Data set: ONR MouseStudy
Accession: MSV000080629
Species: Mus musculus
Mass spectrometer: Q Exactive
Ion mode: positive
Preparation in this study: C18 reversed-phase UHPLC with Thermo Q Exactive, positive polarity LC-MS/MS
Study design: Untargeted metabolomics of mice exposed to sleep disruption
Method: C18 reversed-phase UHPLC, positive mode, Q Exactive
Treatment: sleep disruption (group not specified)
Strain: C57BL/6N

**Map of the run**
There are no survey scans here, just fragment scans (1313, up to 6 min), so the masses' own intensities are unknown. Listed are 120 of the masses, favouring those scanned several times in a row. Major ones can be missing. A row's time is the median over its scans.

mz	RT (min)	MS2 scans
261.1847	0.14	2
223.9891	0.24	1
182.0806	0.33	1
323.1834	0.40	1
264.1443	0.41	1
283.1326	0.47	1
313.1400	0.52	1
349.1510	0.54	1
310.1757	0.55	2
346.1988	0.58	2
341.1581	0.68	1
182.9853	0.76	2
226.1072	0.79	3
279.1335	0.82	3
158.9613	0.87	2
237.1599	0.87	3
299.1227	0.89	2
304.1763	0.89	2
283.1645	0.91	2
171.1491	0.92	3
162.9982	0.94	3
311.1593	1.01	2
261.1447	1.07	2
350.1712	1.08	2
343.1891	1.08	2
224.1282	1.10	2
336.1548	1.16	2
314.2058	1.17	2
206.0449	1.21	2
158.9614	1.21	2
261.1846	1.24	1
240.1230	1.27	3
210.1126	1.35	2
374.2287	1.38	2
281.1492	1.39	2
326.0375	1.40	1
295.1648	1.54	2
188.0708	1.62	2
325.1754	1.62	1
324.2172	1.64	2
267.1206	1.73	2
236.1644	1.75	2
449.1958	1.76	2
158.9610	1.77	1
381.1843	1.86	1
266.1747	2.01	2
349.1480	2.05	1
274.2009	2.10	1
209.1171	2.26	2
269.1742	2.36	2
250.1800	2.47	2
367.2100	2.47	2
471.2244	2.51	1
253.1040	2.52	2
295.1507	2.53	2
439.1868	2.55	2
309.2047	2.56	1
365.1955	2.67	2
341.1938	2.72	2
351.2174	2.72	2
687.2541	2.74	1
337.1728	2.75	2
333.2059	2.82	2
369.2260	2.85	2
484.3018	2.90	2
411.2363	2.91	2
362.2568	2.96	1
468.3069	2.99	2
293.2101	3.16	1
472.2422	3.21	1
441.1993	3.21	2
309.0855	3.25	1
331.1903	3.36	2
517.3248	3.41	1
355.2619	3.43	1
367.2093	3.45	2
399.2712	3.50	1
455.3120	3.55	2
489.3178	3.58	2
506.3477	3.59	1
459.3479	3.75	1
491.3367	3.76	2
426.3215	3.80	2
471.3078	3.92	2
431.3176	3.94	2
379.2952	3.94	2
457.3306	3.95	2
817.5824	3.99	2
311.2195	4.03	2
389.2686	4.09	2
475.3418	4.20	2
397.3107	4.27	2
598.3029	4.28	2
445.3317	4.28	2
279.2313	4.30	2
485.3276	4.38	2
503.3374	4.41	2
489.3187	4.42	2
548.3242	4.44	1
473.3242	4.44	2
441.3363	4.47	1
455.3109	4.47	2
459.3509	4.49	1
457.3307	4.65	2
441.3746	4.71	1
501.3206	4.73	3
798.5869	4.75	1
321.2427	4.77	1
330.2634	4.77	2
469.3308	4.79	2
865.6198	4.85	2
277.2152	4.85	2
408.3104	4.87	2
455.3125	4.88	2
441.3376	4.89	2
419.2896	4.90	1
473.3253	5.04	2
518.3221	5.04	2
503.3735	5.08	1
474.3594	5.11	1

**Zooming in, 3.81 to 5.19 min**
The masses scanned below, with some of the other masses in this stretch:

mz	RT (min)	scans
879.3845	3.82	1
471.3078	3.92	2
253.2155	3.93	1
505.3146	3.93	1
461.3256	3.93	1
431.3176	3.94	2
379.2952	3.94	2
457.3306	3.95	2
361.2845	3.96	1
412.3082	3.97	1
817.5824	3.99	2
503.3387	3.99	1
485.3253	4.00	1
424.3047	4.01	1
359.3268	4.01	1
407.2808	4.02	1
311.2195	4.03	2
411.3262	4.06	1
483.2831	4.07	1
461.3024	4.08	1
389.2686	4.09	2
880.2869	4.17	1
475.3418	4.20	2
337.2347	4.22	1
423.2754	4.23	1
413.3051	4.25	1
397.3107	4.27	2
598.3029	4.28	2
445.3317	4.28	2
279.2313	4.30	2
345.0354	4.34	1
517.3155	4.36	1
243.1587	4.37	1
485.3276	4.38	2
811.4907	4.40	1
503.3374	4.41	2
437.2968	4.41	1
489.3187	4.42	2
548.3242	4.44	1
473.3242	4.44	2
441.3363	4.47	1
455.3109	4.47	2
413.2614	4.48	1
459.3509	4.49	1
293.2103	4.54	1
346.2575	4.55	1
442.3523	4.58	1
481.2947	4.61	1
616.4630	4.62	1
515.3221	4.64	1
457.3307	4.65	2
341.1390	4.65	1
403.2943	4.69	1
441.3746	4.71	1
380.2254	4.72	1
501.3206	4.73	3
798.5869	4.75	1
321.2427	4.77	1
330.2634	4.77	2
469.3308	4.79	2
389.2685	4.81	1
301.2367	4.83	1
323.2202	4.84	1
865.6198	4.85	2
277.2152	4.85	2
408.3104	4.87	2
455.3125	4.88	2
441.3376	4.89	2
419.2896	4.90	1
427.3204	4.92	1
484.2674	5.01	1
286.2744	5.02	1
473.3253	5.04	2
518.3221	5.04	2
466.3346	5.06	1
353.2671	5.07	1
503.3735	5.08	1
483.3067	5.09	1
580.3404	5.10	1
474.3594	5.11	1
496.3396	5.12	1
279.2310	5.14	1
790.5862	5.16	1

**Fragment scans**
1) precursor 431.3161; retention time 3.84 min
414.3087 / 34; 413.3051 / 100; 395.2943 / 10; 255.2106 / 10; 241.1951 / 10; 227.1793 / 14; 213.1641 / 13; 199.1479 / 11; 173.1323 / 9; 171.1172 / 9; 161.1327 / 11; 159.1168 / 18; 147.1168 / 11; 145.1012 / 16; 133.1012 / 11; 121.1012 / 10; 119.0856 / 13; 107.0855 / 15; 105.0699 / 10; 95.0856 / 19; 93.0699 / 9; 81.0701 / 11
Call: Composition C27H43O4+; not identified further. (p = 1.00). Likely class: Steroids and steroid derivatives.
Annotated peaks:
- m/z 81.0701 C6H9+
- m/z 93.0699 C7H9+
- m/z 95.0856 C7H11+
- m/z 105.0699 C8H9+
- m/z 107.0855 C8H11+
- m/z 119.0856 C9H11+
- m/z 145.1012 C11H13+
- m/z 147.1168 C11H15+
- m/z 159.1168 C12H15+
- m/z 161.1327 C12H17+
- m/z 171.1172 C13H15+
- m/z 173.1323 C13H17+
- m/z 199.1479 C15H19+
- m/z 213.1641 C16H21+
- m/z 227.1793 C17H23+
- m/z 241.1951 C18H25+ (loss of C9H18O4)
- m/z 255.2106 C19H27+ (loss of C8H16O4)
- m/z 395.2943 C27H39O2+ (loss of 2 H2O)
- m/z 413.3051 C27H41O3+ (loss of H2O)

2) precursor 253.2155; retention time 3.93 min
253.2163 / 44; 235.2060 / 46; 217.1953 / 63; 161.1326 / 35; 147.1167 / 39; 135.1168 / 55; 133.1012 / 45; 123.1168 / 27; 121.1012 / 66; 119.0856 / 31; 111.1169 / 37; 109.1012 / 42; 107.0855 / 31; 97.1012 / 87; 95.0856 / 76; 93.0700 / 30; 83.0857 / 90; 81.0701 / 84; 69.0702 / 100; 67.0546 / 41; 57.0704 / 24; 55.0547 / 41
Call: Composition C16H29O2+; not identified further. (p = 1.00). Likely class: Fatty Acyls.
Annotated peaks:
- m/z 55.0547 C4H7+ (loss of C12H22O2)
- m/z 57.0704 C4H9+ (loss of C12H20O2)
- m/z 67.0546 C5H7+ (loss of C11H22O2)
- m/z 69.0702 C5H9+ (loss of C11H20O2)
- m/z 81.0701 C6H9+ (loss of C10H20O2)
- m/z 83.0857 C6H11+ (loss of C10H18O2)
- m/z 93.0700 C7H9+ (loss of C9H20O2)
- m/z 95.0856 C7H11+ (loss of C9H18O2)
- m/z 97.1012 C7H13+ (loss of C9H16O2)
- m/z 107.0855 C8H11+ (loss of C8H18O2)
- m/z 109.1012 C8H13+ (loss of C8H16O2)
- m/z 111.1169 C8H15+ (loss of C8H14O2)
- m/z 119.0856 C9H11+
- m/z 123.1168 C9H15+ (loss of C7H14O2)
- m/z 135.1168 C10H15+ (loss of C6H14O2)
- m/z 217.1953 C16H25+ (loss of 2 H2O)
- m/z 235.2060 C16H27O+ (loss of H2O)
- m/z 253.2163 C16H29O2+ precursor

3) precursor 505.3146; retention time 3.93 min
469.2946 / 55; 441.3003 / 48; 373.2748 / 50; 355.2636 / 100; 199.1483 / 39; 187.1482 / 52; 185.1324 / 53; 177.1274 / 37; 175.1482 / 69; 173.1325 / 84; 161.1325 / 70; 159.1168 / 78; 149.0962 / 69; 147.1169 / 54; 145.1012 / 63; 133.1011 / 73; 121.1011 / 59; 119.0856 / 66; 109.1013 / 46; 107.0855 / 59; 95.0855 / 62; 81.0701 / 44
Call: Ion C29H45O7+, likely [M+H]+ of C29H44O7; structure open. (p = 0.84).
Annotated peaks:
- m/z 81.0701 C6H9+
- m/z 95.0855 C7H11+
- m/z 107.0855 C8H11+
- m/z 109.1013 C8H13+
- m/z 119.0856 C9H11+
- m/z 145.1012 C11H13+
- m/z 147.1169 C11H15+
- m/z 149.0962 C10H13O+
- m/z 159.1168 C12H15+
- m/z 161.1325 C12H17+
- m/z 173.1325 C13H17+
- m/z 175.1482 C13H19+
- m/z 177.1274 C12H17O+
- m/z 185.1324 C14H17+
- m/z 187.1482 C14H19+
- m/z 199.1483 C15H19+
- m/z 355.2636 C24H35O2+ (loss of C5H10O5)
- m/z 373.2748 C24H37O3+ (loss of C5H8O4)
- m/z 441.3003 C28H41O4+ (loss of CH2O2 + H2O)
- m/z 469.2946 C29H41O5+ (loss of 2 H2O)

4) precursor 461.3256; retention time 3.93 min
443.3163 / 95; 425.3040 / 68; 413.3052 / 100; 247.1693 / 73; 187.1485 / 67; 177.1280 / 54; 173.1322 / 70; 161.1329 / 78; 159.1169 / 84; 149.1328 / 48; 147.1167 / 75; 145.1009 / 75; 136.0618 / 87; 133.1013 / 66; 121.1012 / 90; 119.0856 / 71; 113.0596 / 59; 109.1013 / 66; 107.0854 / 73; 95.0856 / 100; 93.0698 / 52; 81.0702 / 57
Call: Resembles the [M+H-2H2O]+ spectrum of 3a,4b,7a-trihydroxy-5b-cholanoic acid (CC(CCC(=O)O)C1CCC2C3C(O)CC4C(O)C(O)CCC4(C)C3CCC12C, m/z 373.2737); the precursor differs by +C4H8O2. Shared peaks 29, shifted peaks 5. That gives C28H45O5+. The formula is firmer than the structure.
Annotated peaks:
- m/z 95.0856 C7H11+
- m/z 107.0854 C8H11+
- m/z 109.1013 C8H13+
- m/z 119.0856 C9H11+
- m/z 145.1009 C11H13+
- m/z 147.1167 C11H15+
- m/z 149.1328 C11H17+
- m/z 159.1169 C12H15+
- m/z 161.1329 C12H17+
- m/z 173.1322 C13H17+
- m/z 177.1280 C12H17O+
- m/z 187.1485 C14H19+
- m/z 247.1693 C16H23O2+
- m/z 425.3040 C28H41O3+ (loss of 2 H2O)
- m/z 443.3163 C28H43O4+ (loss of H2O)

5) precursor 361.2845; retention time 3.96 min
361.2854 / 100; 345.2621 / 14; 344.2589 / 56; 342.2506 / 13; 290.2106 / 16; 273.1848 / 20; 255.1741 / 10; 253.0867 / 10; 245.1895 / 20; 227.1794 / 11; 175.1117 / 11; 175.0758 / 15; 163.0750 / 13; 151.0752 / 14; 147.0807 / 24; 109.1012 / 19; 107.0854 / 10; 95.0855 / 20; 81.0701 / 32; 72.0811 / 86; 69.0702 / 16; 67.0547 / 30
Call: Composition C22H37N2O2+; not identified further. (p = 0.99).
Annotated peaks:
- m/z 67.0547 C5H7+
- m/z 69.0702 C5H9+
- m/z 72.0811 C4H10N+
- m/z 81.0701 C6H9+
- m/z 95.0855 C7H11+
- m/z 107.0854 C8H11+
- m/z 109.1012 C8H13+
- m/z 147.0807 C10H11O+
- m/z 151.0752 C9H11O2+
- m/z 163.0750 C10H11O2+ (loss of C12H26N2)
- m/z 175.0758 C11H11O2+ (loss of C11H26N2)
- m/z 175.1117 C12H15O+ (loss of C10H22N2O)
- m/z 227.1794 C17H23+ (loss of C5H14N2O2)
- m/z 245.1895 C17H25O+ (loss of C5H12N2O)
- m/z 273.1848 C18H25O2+ (loss of C4H12N2)
- m/z 290.2106 C18H28NO2+ (loss of C4H9N)
- m/z 344.2589 C22H34NO2+ (loss of NH3)
- m/z 361.2854 C22H37N2O2+ precursor

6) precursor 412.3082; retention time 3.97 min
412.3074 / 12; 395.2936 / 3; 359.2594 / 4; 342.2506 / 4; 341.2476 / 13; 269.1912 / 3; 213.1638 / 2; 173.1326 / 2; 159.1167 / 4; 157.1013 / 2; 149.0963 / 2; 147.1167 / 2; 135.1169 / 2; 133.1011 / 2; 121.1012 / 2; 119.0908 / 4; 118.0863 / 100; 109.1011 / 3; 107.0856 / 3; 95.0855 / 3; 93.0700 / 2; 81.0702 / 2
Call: Best ion formula, uncertain: C23H42NO5+. A better scan would help confirm this. (p = 0.83).
Annotated peaks:
- m/z 341.2476 C23H33O2+
- m/z 412.3074 C23H42NO5+ precursor

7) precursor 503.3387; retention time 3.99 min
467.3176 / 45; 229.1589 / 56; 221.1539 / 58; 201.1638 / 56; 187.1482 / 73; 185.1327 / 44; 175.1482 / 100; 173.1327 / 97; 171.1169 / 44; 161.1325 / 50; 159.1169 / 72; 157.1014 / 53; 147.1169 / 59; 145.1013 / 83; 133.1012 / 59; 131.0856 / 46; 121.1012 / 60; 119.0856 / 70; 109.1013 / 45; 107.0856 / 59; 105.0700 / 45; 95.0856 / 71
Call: [M+H]+ of C30H46O6. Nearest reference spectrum ilexgeninA, CC1CCC2(C(=O)O)CCC3(C)C(=CCC4C5(C)CCC(O)C(C)(C(=O)O)C5CCC43C)C2C1(C)O; the fit is partial, so an isomer is as likely.
Annotated peaks:
- m/z 95.0856 C7H11+
- m/z 105.0700 C8H9+
- m/z 107.0856 C8H11+
- m/z 109.1013 C8H13+
- m/z 119.0856 C9H11+
- m/z 131.0856 C10H11+
- m/z 145.1013 C11H13+
- m/z 147.1169 C11H15+
- m/z 157.1014 C12H13+
- m/z 159.1169 C12H15+
- m/z 161.1325 C12H17+
- m/z 171.1169 C13H15+
- m/z 173.1327 C13H17+
- m/z 175.1482 C13H19+
- m/z 185.1327 C14H17+
- m/z 187.1482 C14H19+
- m/z 201.1638 C15H21+
- m/z 221.1539 C14H21O2+
- m/z 467.3176 C30H43O4+ (loss of 2 H2O)

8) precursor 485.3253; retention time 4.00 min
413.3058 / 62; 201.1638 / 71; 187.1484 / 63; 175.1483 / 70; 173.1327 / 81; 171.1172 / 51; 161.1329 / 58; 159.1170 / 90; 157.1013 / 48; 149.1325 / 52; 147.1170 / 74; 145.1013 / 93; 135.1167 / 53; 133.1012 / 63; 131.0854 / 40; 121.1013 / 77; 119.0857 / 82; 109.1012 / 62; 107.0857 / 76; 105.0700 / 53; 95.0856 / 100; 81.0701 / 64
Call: Comes out with scan 7, and together they fit one molecule, C30H46O6, as [M+H]+ there and [M+H-H2O]+ here. The ion is then C30H45O5+.
Annotated peaks:
- m/z 81.0701 C6H9+
- m/z 95.0856 C7H11+
- m/z 105.0700 C8H9+
- m/z 107.0857 C8H11+
- m/z 109.1012 C8H13+
- m/z 119.0857 C9H11+
- m/z 131.0854 C10H11+
- m/z 135.1167 C10H15+
- m/z 145.1013 C11H13+
- m/z 147.1170 C11H15+
- m/z 149.1325 C11H17+
- m/z 157.1013 C12H13+
- m/z 159.1170 C12H15+
- m/z 161.1329 C12H17+
- m/z 171.1172 C13H15+
- m/z 173.1327 C13H17+
- m/z 175.1483 C13H19+
- m/z 187.1484 C14H19+
- m/z 201.1638 C15H21+
- m/z 413.3058 C27H41O3+ (loss of C3H4O2)

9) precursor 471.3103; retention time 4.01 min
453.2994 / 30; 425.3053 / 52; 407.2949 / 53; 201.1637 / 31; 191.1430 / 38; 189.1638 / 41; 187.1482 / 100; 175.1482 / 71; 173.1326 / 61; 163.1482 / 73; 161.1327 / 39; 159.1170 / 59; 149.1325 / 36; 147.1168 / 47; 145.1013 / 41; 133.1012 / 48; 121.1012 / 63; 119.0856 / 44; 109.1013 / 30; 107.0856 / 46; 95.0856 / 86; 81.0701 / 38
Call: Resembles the [M+H-H2O]+ spectrum of Arjungenin (CC1(C)CCC2(C(=O)O)CCC3(C)C(=CCC4C5(C)CC(O)C(O)C(C)(CO)C5CCC43C)C2C1O, m/z 487.3418); the precursor differs by -CH4. 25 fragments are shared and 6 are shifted. Ion formula C29H43O5+. Treat the relationship as a lead only.
Annotated peaks:
- m/z 95.0856 C7H11+
- m/z 107.0856 C8H11+
- m/z 109.1013 C8H13+
- m/z 119.0856 C9H11+
- m/z 145.1013 C11H13+
- m/z 147.1168 C11H15+
- m/z 159.1170 C12H15+
- m/z 161.1327 C12H17+
- m/z 163.1482 C12H19+
- m/z 173.1326 C13H17+
- m/z 175.1482 C13H19+
- m/z 187.1482 C14H19+
- m/z 189.1638 C14H21+
- m/z 191.1430 C13H19O+
- m/z 201.1637 C15H21+
- m/z 425.3053 C28H41O3+ (loss of CH2O2)
- m/z 453.2994 C29H41O4+ (loss of H2O)

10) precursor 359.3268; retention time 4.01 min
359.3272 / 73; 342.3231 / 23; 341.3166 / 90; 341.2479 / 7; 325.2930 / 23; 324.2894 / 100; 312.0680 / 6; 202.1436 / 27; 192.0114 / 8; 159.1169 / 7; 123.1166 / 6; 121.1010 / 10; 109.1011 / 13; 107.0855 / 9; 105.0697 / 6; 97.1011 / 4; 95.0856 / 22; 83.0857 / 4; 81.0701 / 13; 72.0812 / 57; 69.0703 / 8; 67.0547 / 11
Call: Ion C20H43N2O3+, likely [M+H]+ of C20H42N2O3; structure open. (p = 0.97).
Chance of each structure for C20H42N2O3 [M+H]+:
- NCCCCNC(=O)CCCCCCCCC(O)CCCCCCO (in silico) (0.09)
- NCCCCNC(=O)CCCCCCCC(O)CCCCCCCO (in silico) (0.07)
- none of these (0.84)
Annotated peaks:
- m/z 67.0547 C5H7+
- m/z 69.0703 C5H9+
- m/z 72.0812 C4H10N+
- m/z 81.0701 C6H9+
- m/z 95.0856 C7H11+
- m/z 105.0697 C8H9+
- m/z 107.0855 C8H11+
- m/z 109.1011 C8H13+
- m/z 123.1166 C9H15+
- m/z 159.1169 C12H15+
- m/z 202.1436 C10H20NO3+ (loss of C10H23N)
- m/z 324.2894 C20H38NO2+ (loss of H2O + NH3)
- m/z 341.3166 C20H41N2O2+ (loss of H2O)
- m/z 359.3272 C20H43N2O3+ precursor

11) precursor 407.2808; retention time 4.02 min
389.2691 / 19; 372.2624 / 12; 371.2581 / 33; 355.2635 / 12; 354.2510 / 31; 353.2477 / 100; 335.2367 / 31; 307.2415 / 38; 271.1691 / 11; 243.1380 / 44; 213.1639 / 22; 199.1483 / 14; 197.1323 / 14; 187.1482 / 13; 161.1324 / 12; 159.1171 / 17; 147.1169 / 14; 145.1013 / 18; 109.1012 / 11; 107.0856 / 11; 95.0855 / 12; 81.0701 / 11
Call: C24H38O5, seen as [M+H]+. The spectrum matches 3-alpha-7-beta-12-keto, CC(CCC(=O)O)C1CCC2C3C(O)CC4CC(O)CCC4(C)C3CC(=O)C12C (MSI level 2).
Annotated peaks:
- m/z 81.0701 C6H9+
- m/z 95.0855 C7H11+
- m/z 107.0856 C8H11+
- m/z 109.1012 C8H13+
- m/z 145.1013 C11H13+
- m/z 147.1169 C11H15+
- m/z 159.1171 C12H15+
- m/z 161.1324 C12H17+
- m/z 197.1323 C15H17+
- m/z 199.1483 C15H19+
- m/z 213.1639 C16H21+ (loss of C8H18O5)
- m/z 307.2415 C23H31+
- m/z 335.2367 C24H31O+
- m/z 353.2477 C24H33O2+ (loss of 3 H2O)
- m/z 371.2581 C24H35O3+ (loss of 2 H2O)
- m/z 389.2691 C24H37O4+ (loss of H2O)

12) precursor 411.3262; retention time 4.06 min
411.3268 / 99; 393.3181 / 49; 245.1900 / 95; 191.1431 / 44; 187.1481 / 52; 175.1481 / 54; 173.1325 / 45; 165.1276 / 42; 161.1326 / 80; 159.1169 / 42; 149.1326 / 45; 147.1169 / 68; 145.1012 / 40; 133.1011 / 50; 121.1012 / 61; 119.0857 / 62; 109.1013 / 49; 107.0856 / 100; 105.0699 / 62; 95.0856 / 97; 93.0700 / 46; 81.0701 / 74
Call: Composition C28H43O2+; not identified further. (p = 0.99).
Annotated peaks:
- m/z 81.0701 C6H9+
- m/z 93.0700 C7H9+
- m/z 95.0856 C7H11+
- m/z 105.0699 C8H9+
- m/z 107.0856 C8H11+
- m/z 109.1013 C8H13+
- m/z 119.0857 C9H11+
- m/z 145.1012 C11H13+
- m/z 147.1169 C11H15+
- m/z 149.1326 C11H17+
- m/z 159.1169 C12H15+
- m/z 161.1326 C12H17+
- m/z 165.1276 C11H17O+
- m/z 173.1325 C13H17+
- m/z 175.1481 C13H19+
- m/z 187.1481 C14H19+
- m/z 191.1431 C13H19O+
- m/z 245.1900 C17H25O+ (loss of C11H18O)
- m/z 411.3268 C28H43O2+ precursor

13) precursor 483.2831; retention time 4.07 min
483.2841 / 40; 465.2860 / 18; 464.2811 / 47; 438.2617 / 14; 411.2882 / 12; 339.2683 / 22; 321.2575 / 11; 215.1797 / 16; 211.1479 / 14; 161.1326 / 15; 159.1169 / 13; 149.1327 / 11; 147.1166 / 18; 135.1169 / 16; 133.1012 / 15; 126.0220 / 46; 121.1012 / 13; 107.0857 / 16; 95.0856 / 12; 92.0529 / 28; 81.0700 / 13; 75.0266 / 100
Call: Composition C26H40N2NaO5+; not identified further. Another ion of the same compound would help confirm this. (p = 0.95).
Annotated peaks:
- m/z 81.0700 C6H9+
- m/z 95.0856 C7H11+
- m/z 107.0857 C8H11+
- m/z 135.1169 C10H15+
- m/z 147.1166 C11H15+
- m/z 149.1327 C11H17+
- m/z 159.1169 C12H15+
- m/z 161.1326 C12H17+
- m/z 211.1479 C16H19+
- m/z 215.1797 C16H23+
- m/z 321.2575 C24H33+ (loss of C2H7N2NaO5)
- m/z 339.2683 C24H35O+ (loss of C2H5N2NaO4)
- m/z 411.2882 C25H40NaO3+ (loss of CN2O2)
- m/z 438.2617 C25H37NNaO4+ (loss of CH3NO)
- m/z 483.2841 C26H40N2NaO5+ precursor

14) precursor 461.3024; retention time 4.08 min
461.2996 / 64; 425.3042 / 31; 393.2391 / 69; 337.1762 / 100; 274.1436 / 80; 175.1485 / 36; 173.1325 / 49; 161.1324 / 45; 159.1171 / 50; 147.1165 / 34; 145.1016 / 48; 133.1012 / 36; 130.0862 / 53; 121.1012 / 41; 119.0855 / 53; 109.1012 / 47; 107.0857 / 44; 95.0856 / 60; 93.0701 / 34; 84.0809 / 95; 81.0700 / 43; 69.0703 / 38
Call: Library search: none. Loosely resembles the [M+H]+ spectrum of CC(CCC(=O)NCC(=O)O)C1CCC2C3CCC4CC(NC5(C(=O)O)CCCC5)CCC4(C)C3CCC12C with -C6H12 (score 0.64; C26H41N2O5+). Tentative formulas, best first: C26H41N2O5+, score 0.10. Losses from the precursor: C5H8 to 393.2391. Fragments with one fitting formula: 173.1325 C13H17+, 161.1324 C12H17+, 159.1171 C12H15+, 147.1165 C11H15+, 145.1016 C11H13+, 119.0855 C9H11+, 109.1012 C8H13+, 107.0857 C8H11+, 95.0856 C7H11+, 93.0701 C7H9+, 84.0809 C5H10N+, 81.0700 C6H9+, 69.0703 C5H9+.

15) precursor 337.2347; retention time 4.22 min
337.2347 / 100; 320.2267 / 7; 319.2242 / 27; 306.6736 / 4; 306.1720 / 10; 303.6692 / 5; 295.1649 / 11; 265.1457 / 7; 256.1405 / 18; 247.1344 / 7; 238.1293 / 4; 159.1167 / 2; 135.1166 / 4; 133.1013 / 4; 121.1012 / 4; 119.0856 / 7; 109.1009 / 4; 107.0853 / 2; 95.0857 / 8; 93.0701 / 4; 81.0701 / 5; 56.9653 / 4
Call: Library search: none. No confident formula. Losses from the precursor: H2O to 319.2242. Fragments with one fitting formula: 135.1166 C10H15+, 119.0856 C9H11+, 109.1009 C8H13+, 107.0853 C8H11+, 95.0857 C7H11+, 93.0701 C7H9+, 81.0701 C6H9+.

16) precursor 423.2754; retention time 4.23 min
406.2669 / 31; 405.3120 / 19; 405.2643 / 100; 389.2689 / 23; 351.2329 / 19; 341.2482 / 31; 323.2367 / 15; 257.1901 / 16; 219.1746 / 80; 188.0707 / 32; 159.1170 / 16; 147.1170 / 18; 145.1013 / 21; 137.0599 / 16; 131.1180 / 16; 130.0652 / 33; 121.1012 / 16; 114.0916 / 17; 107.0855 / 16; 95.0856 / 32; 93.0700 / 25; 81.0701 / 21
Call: Best ion formula, uncertain: C24H39O6+. A better scan would help confirm this. (p = 0.77).
Annotated peaks:
- m/z 81.0701 C6H9+
- m/z 93.0700 C7H9+
- m/z 95.0856 C7H11+
- m/z 107.0855 C8H11+
- m/z 137.0599 C8H9O2+
- m/z 145.1013 C11H13+
- m/z 147.1170 C11H15+
- m/z 159.1170 C12H15+
- m/z 219.1746 C15H23O+
- m/z 257.1901 C18H25O+ (loss of C6H14O5)
- m/z 323.2367 C23H31O+
- m/z 341.2482 C23H33O2+
- m/z 351.2329 C24H31O2+
- m/z 405.2643 C24H37O5+ (loss of H2O)

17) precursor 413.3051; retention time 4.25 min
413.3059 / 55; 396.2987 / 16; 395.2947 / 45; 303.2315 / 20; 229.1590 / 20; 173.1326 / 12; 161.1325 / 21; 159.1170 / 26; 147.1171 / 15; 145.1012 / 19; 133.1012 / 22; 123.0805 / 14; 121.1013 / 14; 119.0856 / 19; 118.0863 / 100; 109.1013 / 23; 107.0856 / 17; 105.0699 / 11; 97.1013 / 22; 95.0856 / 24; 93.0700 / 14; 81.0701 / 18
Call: Composition C27H41O3+; not identified further. (p = 0.92). Likely class: Steroids and steroid derivatives.
Chance of each structure for C27H40O3 [M+H]+:
- Calcipotriol, C=C1C(=CC=C2CCCC3(C)C2CCC3C(C)C=CC(O)C2CC2)CC(O)CC1O (0.10)
- none of these (0.90)
Annotated peaks:
- m/z 81.0701 C6H9+
- m/z 93.0700 C7H9+
- m/z 95.0856 C7H11+
- m/z 97.1013 C7H13+
- m/z 105.0699 C8H9+
- m/z 107.0856 C8H11+
- m/z 109.1013 C8H13+
- m/z 119.0856 C9H11+
- m/z 123.0805 C8H11O+
- m/z 145.1012 C11H13+
- m/z 147.1171 C11H15+
- m/z 159.1170 C12H15+
- m/z 161.1325 C12H17+
- m/z 173.1326 C13H17+
- m/z 229.1590 C16H21O+ (loss of C11H20O2)
- m/z 303.2315 C20H31O2+ (loss of C7H10O)
- m/z 395.2947 C27H39O2+ (loss of H2O)
- m/z 413.3059 C27H41O3+ precursor

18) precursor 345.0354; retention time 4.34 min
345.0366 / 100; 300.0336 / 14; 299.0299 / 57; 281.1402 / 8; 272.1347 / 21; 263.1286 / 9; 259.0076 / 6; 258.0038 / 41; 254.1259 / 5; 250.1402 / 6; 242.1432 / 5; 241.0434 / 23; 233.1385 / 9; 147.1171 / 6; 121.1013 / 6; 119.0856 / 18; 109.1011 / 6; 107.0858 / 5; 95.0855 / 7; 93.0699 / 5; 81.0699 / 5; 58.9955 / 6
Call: Ion C16H13N2O3S2+, likely [M+H]+ of C16H12N2O3S2; structure open. (p = 0.89).
Chance of each structure for C16H12N2O3S2 [M+H]+:
- O=C(O)C1CSC(C2=NC3=CC(C=c4cc(O)ccc4=C3)S2)=N1 (0.08)
- COc1ccc2c(ccc3nc(C4=NC(C(=O)O)CS4)sc32)c1 (in silico) (0.05)
- none of these (0.87)
Annotated peaks:
- m/z 58.9955 C2H3S+
- m/z 241.0434 C13H9N2OS+ (loss of C3H4O2S)
- m/z 258.0038 C13H8NOS2+ (loss of C3H5NO2)
- m/z 299.0299 C15H11N2OS2+ (loss of CH2O2)
- m/z 345.0366 C16H13N2O3S2+ precursor

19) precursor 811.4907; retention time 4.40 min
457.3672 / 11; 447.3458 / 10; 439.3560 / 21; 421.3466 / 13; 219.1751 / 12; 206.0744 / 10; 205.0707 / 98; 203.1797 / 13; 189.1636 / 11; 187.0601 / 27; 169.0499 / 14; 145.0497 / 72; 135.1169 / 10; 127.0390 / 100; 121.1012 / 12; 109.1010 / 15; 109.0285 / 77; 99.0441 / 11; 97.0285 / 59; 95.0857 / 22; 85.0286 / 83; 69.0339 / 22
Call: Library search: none. No confident formula. Fragments with one fitting formula: 135.1169 C10H15+, 109.1010 C8H13+, 95.0857 C7H11+, 85.0286 C4H5O2+, 69.0339 C4H5O+.

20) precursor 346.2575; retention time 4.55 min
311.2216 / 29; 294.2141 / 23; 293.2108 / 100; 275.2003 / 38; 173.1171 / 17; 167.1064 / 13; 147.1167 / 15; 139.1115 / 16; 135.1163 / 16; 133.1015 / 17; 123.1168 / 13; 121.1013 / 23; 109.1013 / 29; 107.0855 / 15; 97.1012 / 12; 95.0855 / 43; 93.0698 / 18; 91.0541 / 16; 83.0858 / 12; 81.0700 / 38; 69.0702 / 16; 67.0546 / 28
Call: A weak lead: FA 18:2;O3, C18H32O5, [M+NH4]+. (p = 0.68).
Annotated peaks:
- m/z 67.0546 C5H7+
- m/z 69.0702 C5H9+
- m/z 81.0700 C6H9+
- m/z 83.0858 C6H11+
- m/z 91.0541 C7H7+
- m/z 93.0698 C7H9+
- m/z 95.0855 C7H11+
- m/z 97.1012 C7H13+
- m/z 107.0855 C8H11+
- m/z 109.1013 C8H13+
- m/z 123.1168 C9H15+
- m/z 135.1163 C10H15+
- m/z 139.1115 C9H15O+
- m/z 147.1167 C11H15+
- m/z 167.1064 C10H15O2+
- m/z 173.1171 C9H17O3+ (loss of C9H19NO2)
- m/z 275.2003 C18H27O2+
- m/z 293.2108 C18H29O3+ (loss of 2 H2O + NH3)
- m/z 311.2216 C18H31O4+ (loss of H2O + NH3)

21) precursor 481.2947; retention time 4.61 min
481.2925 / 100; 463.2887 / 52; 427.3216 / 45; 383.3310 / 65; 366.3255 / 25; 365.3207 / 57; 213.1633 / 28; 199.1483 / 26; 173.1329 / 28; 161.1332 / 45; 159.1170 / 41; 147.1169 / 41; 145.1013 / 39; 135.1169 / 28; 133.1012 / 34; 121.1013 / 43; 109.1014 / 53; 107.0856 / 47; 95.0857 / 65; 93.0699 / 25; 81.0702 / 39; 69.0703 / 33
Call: Best ion formula, uncertain: C28H42NaO5+. Another ion of the same compound would help confirm this. (p = 0.53).
Annotated peaks:
- m/z 69.0703 C5H9+
- m/z 81.0702 C6H9+
- m/z 93.0699 C7H9+
- m/z 95.0857 C7H11+
- m/z 107.0856 C8H11+
- m/z 109.1014 C8H13+
- m/z 135.1169 C10H15+
- m/z 145.1013 C11H13+
- m/z 147.1169 C11H15+
- m/z 159.1170 C12H15+
- m/z 161.1332 C12H17+
- m/z 173.1329 C13H17+
- m/z 199.1483 C15H19+
- m/z 213.1633 C16H21+
- m/z 481.2925 C28H42NaO5+ precursor

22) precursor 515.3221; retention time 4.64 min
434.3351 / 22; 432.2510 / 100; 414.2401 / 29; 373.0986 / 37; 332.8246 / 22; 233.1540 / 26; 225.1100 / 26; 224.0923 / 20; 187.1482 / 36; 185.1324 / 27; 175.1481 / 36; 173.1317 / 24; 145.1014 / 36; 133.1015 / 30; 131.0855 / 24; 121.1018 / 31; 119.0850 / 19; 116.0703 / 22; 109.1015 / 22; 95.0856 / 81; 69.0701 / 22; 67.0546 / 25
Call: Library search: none. No confident formula. Fragments with one fitting formula: 173.1317 C13H17+, 145.1014 C11H13+, 131.0855 C10H11+, 119.0850 C9H11+, 116.0703 C5H10NO2+, 109.1015 C8H13+, 95.0856 C7H11+, 69.0701 C5H9+, 67.0546 C5H7+.

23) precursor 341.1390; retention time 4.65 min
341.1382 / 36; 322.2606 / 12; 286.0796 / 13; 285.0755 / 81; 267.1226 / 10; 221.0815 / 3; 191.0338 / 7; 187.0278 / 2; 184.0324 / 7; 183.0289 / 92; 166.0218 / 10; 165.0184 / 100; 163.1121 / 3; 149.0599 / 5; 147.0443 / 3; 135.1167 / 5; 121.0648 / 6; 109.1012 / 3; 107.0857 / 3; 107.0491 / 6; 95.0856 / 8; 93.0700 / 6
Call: [M+H]+ of C20H20O5; probably 6-Prenylnaringenin, CC(C)=CCc1c(O)cc2c(c1O)C(=O)CC(c1ccc(O)cc1)O2 or a near isomer. (p = 0.88). Likely class: Flavonoids.
Annotated peaks:
- m/z 93.0700 C7H9+
- m/z 95.0856 C7H11+
- m/z 107.0491 C7H7O+
- m/z 121.0648 C8H9O+
- m/z 135.1167 C10H15+
- m/z 149.0599 C9H9O2+ (loss of C11H12O3)
- m/z 165.0184 C8H5O4+ (loss of C12H16O)
- m/z 183.0289 C8H7O5+ (loss of C12H14)
- m/z 191.0338 C10H7O4+ (loss of C10H14O)
- m/z 285.0755 C16H13O5+ (loss of C4H8)
- m/z 341.1382 C20H21O5+ precursor

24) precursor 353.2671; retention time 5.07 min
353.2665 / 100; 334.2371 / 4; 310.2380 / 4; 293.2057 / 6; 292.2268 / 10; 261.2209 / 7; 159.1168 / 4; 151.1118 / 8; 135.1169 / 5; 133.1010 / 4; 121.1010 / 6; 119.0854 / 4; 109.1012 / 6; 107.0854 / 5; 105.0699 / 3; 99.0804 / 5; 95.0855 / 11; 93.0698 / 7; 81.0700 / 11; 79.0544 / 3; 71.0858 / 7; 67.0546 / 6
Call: Ion C21H37O4+, likely [M+H]+ of C21H36O4; structure open. A better scan would help confirm this. (p = 0.77).
Annotated peaks:
- m/z 67.0546 C5H7+
- m/z 71.0858 C5H11+
- m/z 79.0544 C6H7+
- m/z 81.0700 C6H9+
- m/z 93.0698 C7H9+
- m/z 95.0855 C7H11+
- m/z 99.0804 C6H11O+
- m/z 105.0699 C8H9+
- m/z 107.0854 C8H11+
- m/z 109.1012 C8H13+
- m/z 119.0854 C9H11+
- m/z 135.1169 C10H15+
- m/z 151.1118 C10H15O+
- m/z 159.1168 C12H15+
- m/z 261.2209 C18H29O+ (loss of C3H8O3)
- m/z 353.2665 C21H37O4+ precursor

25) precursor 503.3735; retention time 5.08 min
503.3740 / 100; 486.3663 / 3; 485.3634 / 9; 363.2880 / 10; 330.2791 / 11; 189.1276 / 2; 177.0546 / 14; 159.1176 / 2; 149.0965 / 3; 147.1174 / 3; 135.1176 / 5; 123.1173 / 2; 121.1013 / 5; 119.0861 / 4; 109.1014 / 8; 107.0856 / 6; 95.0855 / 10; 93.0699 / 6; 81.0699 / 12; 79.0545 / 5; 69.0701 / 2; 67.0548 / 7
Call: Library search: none. No confident formula. Losses from the precursor: H2O to 485.3634. Fragments with one fitting formula: 159.1176 C12H15+, 149.0965 C10H13O+, 147.1174 C11H15+, 135.1176 C10H15+, 123.1173 C9H15+, 119.0861 C9H11+, 109.1014 C8H13+, 107.0856 C8H11+, 95.0855 C7H11+, 93.0699 C7H9+, 81.0699 C6H9+, 79.0545 C6H7+, 69.0701 C5H9+, 67.0548 C5H7+.

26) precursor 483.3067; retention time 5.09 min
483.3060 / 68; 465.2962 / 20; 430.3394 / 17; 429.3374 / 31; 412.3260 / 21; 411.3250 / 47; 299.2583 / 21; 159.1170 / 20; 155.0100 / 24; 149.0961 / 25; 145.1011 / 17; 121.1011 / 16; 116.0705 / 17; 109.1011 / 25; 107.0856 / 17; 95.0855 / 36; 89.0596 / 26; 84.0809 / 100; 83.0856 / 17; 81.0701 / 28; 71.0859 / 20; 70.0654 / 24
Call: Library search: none. No confident formula. Losses from the precursor: H2O to 465.2962. Fragments with one fitting formula: 159.1170 C12H15+, 145.1011 C11H13+, 116.0705 C5H10NO2+, 109.1011 C8H13+, 107.0856 C8H11+, 95.0855 C7H11+, 89.0596 C4H9O2+, 84.0809 C5H10N+, 83.0856 C6H11+, 81.0701 C6H9+, 71.0859 C5H11+, 70.0654 C4H8N+.

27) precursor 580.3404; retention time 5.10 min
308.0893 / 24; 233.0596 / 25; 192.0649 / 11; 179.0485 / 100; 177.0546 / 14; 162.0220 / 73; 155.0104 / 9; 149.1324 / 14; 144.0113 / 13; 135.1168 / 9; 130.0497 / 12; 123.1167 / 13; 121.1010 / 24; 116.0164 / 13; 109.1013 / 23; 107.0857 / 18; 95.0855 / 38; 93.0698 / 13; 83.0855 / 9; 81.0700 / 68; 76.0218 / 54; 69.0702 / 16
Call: Ion C30H50N3O6S+, likely [M+H]+ of C30H49N3O6S; structure open. (p = 0.88). Likely class: Carboxylic acids and derivatives.
Chance of each structure for C30H49N3O6S [M+H]+:
- CC(C)=CCCC(C)=CCCC(C)=CCCC(C)=CCSCC(NC(=O)CCC(N)C(=O)O)C(=O)NCC(=O)O (0.47)
- CC(C)=CCCC(C)=CCCC(C)=CCCC(C)=CCNC(CCC(=O)NC(CS)C(=O)NCC(=O)O)C(=O)O (0.14)
- none of these (0.39)
Annotated peaks:
- m/z 69.0702 C5H9+
- m/z 76.0218 C2H6NS+
- m/z 81.0700 C6H9+
- m/z 83.0855 C6H11+
- m/z 93.0698 C7H9+
- m/z 95.0855 C7H11+
- m/z 107.0857 C8H11+
- m/z 109.1013 C8H13+
- m/z 116.0164 C4H6NOS+
- m/z 123.1167 C9H15+
- m/z 130.0497 C5H8NO3+
- m/z 135.1168 C10H15+
- m/z 144.0113 C5H6NO2S+
- m/z 149.1324 C11H17+
- m/z 162.0220 C5H8NO3S+
- m/z 177.0546 C10H9O3+
- m/z 192.0649 C10H10NO3+

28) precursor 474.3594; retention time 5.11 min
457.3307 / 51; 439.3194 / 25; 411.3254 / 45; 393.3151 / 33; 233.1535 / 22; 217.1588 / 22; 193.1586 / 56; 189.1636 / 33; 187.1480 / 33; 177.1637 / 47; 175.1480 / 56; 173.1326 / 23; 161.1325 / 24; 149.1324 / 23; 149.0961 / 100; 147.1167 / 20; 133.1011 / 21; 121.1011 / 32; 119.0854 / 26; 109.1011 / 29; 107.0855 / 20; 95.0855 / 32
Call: Ion C29H48NO4+, likely [M+NH4]+ of C29H44O4; structure open. A better scan would help confirm this. (p = 0.89).
Chance of each structure for C29H44O4 [M+NH4]+:
- CC(C)=CCCC1=C2C(CC3(C)C2CC(O)C2C4(C)CCC(O)C(C)C4CCC23C)OC1=O (0.05)
- 30-Norhederagenin, C=C1CCC2(C(=O)O)CCC3(C)C(=CCC4C5(C)CCC(O)C(C)(CO)C5CCC43C)C2C1 (0.03)
- CC1CCCC2(C(=O)O)CCC3(C)C(=CCC4C5(C)CC(=O)C(O)C(C)(C)C5CCC43C)C12 (0.03)
- none of these (0.89)
Annotated peaks:
- m/z 95.0855 C7H11+
- m/z 107.0855 C8H11+
- m/z 109.1011 C8H13+
- m/z 119.0854 C9H11+
- m/z 147.1167 C11H15+
- m/z 149.0961 C10H13O+
- m/z 149.1324 C11H17+
- m/z 161.1325 C12H17+
- m/z 173.1326 C13H17+
- m/z 175.1480 C13H19+
- m/z 177.1637 C13H21+
- m/z 187.1480 C14H19+
- m/z 189.1636 C14H21+
- m/z 193.1586 C13H21O+
- m/z 217.1588 C15H21O+
- m/z 233.1535 C15H21O2+
- m/z 393.3151 C28H41O+
- m/z 411.3254 C28H43O2+ (loss of CH5NO2)
- m/z 439.3194 C29H43O3+ (loss of H2O + NH3)
- m/z 457.3307 C29H45O4+ (loss of NH3)

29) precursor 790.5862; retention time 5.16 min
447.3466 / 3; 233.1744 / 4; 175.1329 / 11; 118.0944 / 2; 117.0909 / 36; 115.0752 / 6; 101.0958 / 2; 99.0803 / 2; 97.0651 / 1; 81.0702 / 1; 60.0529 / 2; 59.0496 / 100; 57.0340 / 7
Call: Likely CC(O)COC(C)COC(C)COC(C)COC(C)COC(C)COC(C)COC(C)COC(C)COC(C)COC(C)COC(C)COC(C)CO (C39H80O14, [M+NH4]+). (p = 0.77). Likely class: Organooxygen compounds.
Chance of each structure for C39H80O14 [M+NH4]+:
- CC(O)COC(C)COC(C)COC(C)COC(C)COC(C)COC(C)COC(C)COC(C)COC(C)COC(C)COC(C)COC(C)CO (0.77)
- none of these (0.23)
Annotated peaks:
- m/z 57.0340 C3H5O+
- m/z 59.0496 C3H7O+
- m/z 115.0752 C6H11O2+
- m/z 117.0909 C6H13O2+
- m/z 175.1329 C9H19O3+

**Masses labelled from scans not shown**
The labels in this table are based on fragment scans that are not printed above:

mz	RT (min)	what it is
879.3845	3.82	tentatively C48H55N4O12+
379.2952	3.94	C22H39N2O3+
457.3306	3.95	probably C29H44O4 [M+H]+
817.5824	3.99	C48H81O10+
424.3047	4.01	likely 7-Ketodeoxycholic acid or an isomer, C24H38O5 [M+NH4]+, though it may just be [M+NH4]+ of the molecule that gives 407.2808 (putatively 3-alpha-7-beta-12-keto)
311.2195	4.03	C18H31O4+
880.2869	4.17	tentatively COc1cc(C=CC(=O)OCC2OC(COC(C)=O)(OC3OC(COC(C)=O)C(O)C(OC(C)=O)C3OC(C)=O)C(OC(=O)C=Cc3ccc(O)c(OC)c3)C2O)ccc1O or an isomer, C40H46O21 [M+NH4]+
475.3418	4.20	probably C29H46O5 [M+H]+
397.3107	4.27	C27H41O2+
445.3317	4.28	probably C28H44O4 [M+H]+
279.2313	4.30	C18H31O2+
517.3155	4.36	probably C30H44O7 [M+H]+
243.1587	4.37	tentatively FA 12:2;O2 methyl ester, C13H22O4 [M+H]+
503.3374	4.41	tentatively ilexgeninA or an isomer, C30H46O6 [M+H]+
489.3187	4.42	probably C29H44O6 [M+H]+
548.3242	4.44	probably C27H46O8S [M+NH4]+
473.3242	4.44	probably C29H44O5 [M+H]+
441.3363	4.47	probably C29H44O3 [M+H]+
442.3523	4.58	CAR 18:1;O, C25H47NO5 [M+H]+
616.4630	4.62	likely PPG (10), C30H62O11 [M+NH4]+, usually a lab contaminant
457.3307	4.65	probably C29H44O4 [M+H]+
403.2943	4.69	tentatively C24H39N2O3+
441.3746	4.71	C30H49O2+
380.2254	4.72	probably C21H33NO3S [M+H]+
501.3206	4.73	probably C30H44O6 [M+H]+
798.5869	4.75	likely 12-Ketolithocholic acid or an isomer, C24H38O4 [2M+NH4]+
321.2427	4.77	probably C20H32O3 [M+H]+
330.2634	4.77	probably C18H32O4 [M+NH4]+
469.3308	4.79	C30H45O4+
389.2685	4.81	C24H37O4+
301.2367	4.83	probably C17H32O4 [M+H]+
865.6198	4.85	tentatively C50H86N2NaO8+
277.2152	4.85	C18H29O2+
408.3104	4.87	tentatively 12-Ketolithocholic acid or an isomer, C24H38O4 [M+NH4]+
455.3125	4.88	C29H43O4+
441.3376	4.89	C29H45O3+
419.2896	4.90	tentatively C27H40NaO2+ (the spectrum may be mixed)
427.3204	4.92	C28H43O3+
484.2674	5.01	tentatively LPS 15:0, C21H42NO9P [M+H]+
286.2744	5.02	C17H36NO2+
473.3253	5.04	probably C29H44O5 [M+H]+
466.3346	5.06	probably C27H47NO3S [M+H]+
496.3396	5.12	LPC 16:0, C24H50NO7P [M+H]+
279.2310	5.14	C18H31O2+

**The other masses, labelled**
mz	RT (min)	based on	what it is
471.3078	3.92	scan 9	C29H43O5+
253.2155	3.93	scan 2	C16H29O2+
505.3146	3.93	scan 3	probably C29H44O7 [M+H]+
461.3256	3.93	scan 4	C28H45O5+
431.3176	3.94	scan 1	C27H43O4+
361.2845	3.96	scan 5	C22H37N2O2+
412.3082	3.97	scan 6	tentatively C23H42NO5+
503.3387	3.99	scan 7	tentatively ilexgeninA or an isomer, C30H46O6 [M+H]+
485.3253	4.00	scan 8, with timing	probably [M+H-H2O]+ of the molecule that gives 503.3387 (tentatively ilexgeninA or an isomer)
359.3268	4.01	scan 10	probably C20H42N2O3 [M+H]+
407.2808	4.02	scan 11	putatively 3-alpha-7-beta-12-keto, C24H38O5 [M+H]+
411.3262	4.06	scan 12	C28H43O2+
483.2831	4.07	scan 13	probably C26H40N2NaO5+
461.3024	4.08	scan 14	unassigned
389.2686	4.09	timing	probably [M+H-H2O]+ of the molecule that gives 407.2808 (putatively 3-alpha-7-beta-12-keto)
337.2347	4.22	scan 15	unassigned
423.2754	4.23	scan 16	tentatively C24H39O6+
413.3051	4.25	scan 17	C27H41O3+
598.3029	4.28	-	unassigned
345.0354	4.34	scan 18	probably C16H12N2O3S2 [M+H]+
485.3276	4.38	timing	probably [M+H-H2O]+ of the molecule that gives 503.3374 (tentatively ilexgeninA or an isomer)
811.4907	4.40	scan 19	unassigned
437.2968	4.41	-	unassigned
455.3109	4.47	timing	probably [M+H-H2O]+ of the molecule that gives 473.3242 (C29H44O5)
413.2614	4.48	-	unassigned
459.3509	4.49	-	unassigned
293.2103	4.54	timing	probably [M+H-2H2O]+ of the molecule that gives 346.2575 (tentatively FA 18:2;O3)
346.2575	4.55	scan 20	tentatively FA 18:2;O3, C18H32O5 [M+NH4]+
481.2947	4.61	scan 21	tentatively C28H42NaO5+
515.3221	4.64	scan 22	unassigned
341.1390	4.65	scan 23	likely 6-Prenylnaringenin or an isomer, C20H20O5 [M+H]+
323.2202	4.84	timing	probably [M+Na]+ of the molecule that gives 301.2367 (C17H32O4)
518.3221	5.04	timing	probably [M+Na]+ of the molecule that gives 496.3396 (LPC 16:0)
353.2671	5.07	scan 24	probably C21H36O4 [M+H]+
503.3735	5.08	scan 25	unassigned
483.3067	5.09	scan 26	unassigned
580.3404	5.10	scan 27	probably C30H49N3O6S [M+H]+
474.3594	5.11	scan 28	probably C29H44O4 [M+NH4]+
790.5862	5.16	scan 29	likely CC(O)COC(C)COC(C)COC(C)COC(C)COC(C)COC(C)COC(C)COC(C)COC(C)COC(C)COC(C)COC(C)CO, C39H80O14 [M+NH4]+, usually a lab contaminant

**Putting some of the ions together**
- At 3.99 min, 2 masses probably come from one molecule, tentatively ilexgeninA or an isomer (C30H46O6): 503.3387 [M+H]+ and 485.3253 [M+H-H2O]+.
- At 4.02 min, 2 masses probably come from one molecule, putatively 3-alpha-7-beta-12-keto (C24H38O5): 407.2808 [M+H]+ and 389.2686 [M+H-H2O]+.
- At 4.41 min, 2 masses probably come from one molecule, tentatively ilexgeninA or an isomer (C30H46O6): 503.3374 [M+H]+ and 485.3276 [M+H-H2O]+.
- At 4.44 min, 2 masses probably come from one molecule, C29H44O5: 473.3242 [M+H]+ and 455.3109 [M+H-H2O]+.
- At 4.55 min, 2 masses probably come from one molecule, tentatively FA 18:2;O3 (C18H32O5): 346.2575 [M+NH4]+ and 293.2103 [M+H-2H2O]+.
- At 4.83 min, 2 masses probably come from one molecule, C17H32O4: 301.2367 [M+H]+ and 323.2202 [M+Na]+.
- At 5.12 min, 2 masses probably come from one molecule, LPC 16:0 (C24H50NO7P): 496.3396 [M+H]+ and 518.3221 [M+Na]+.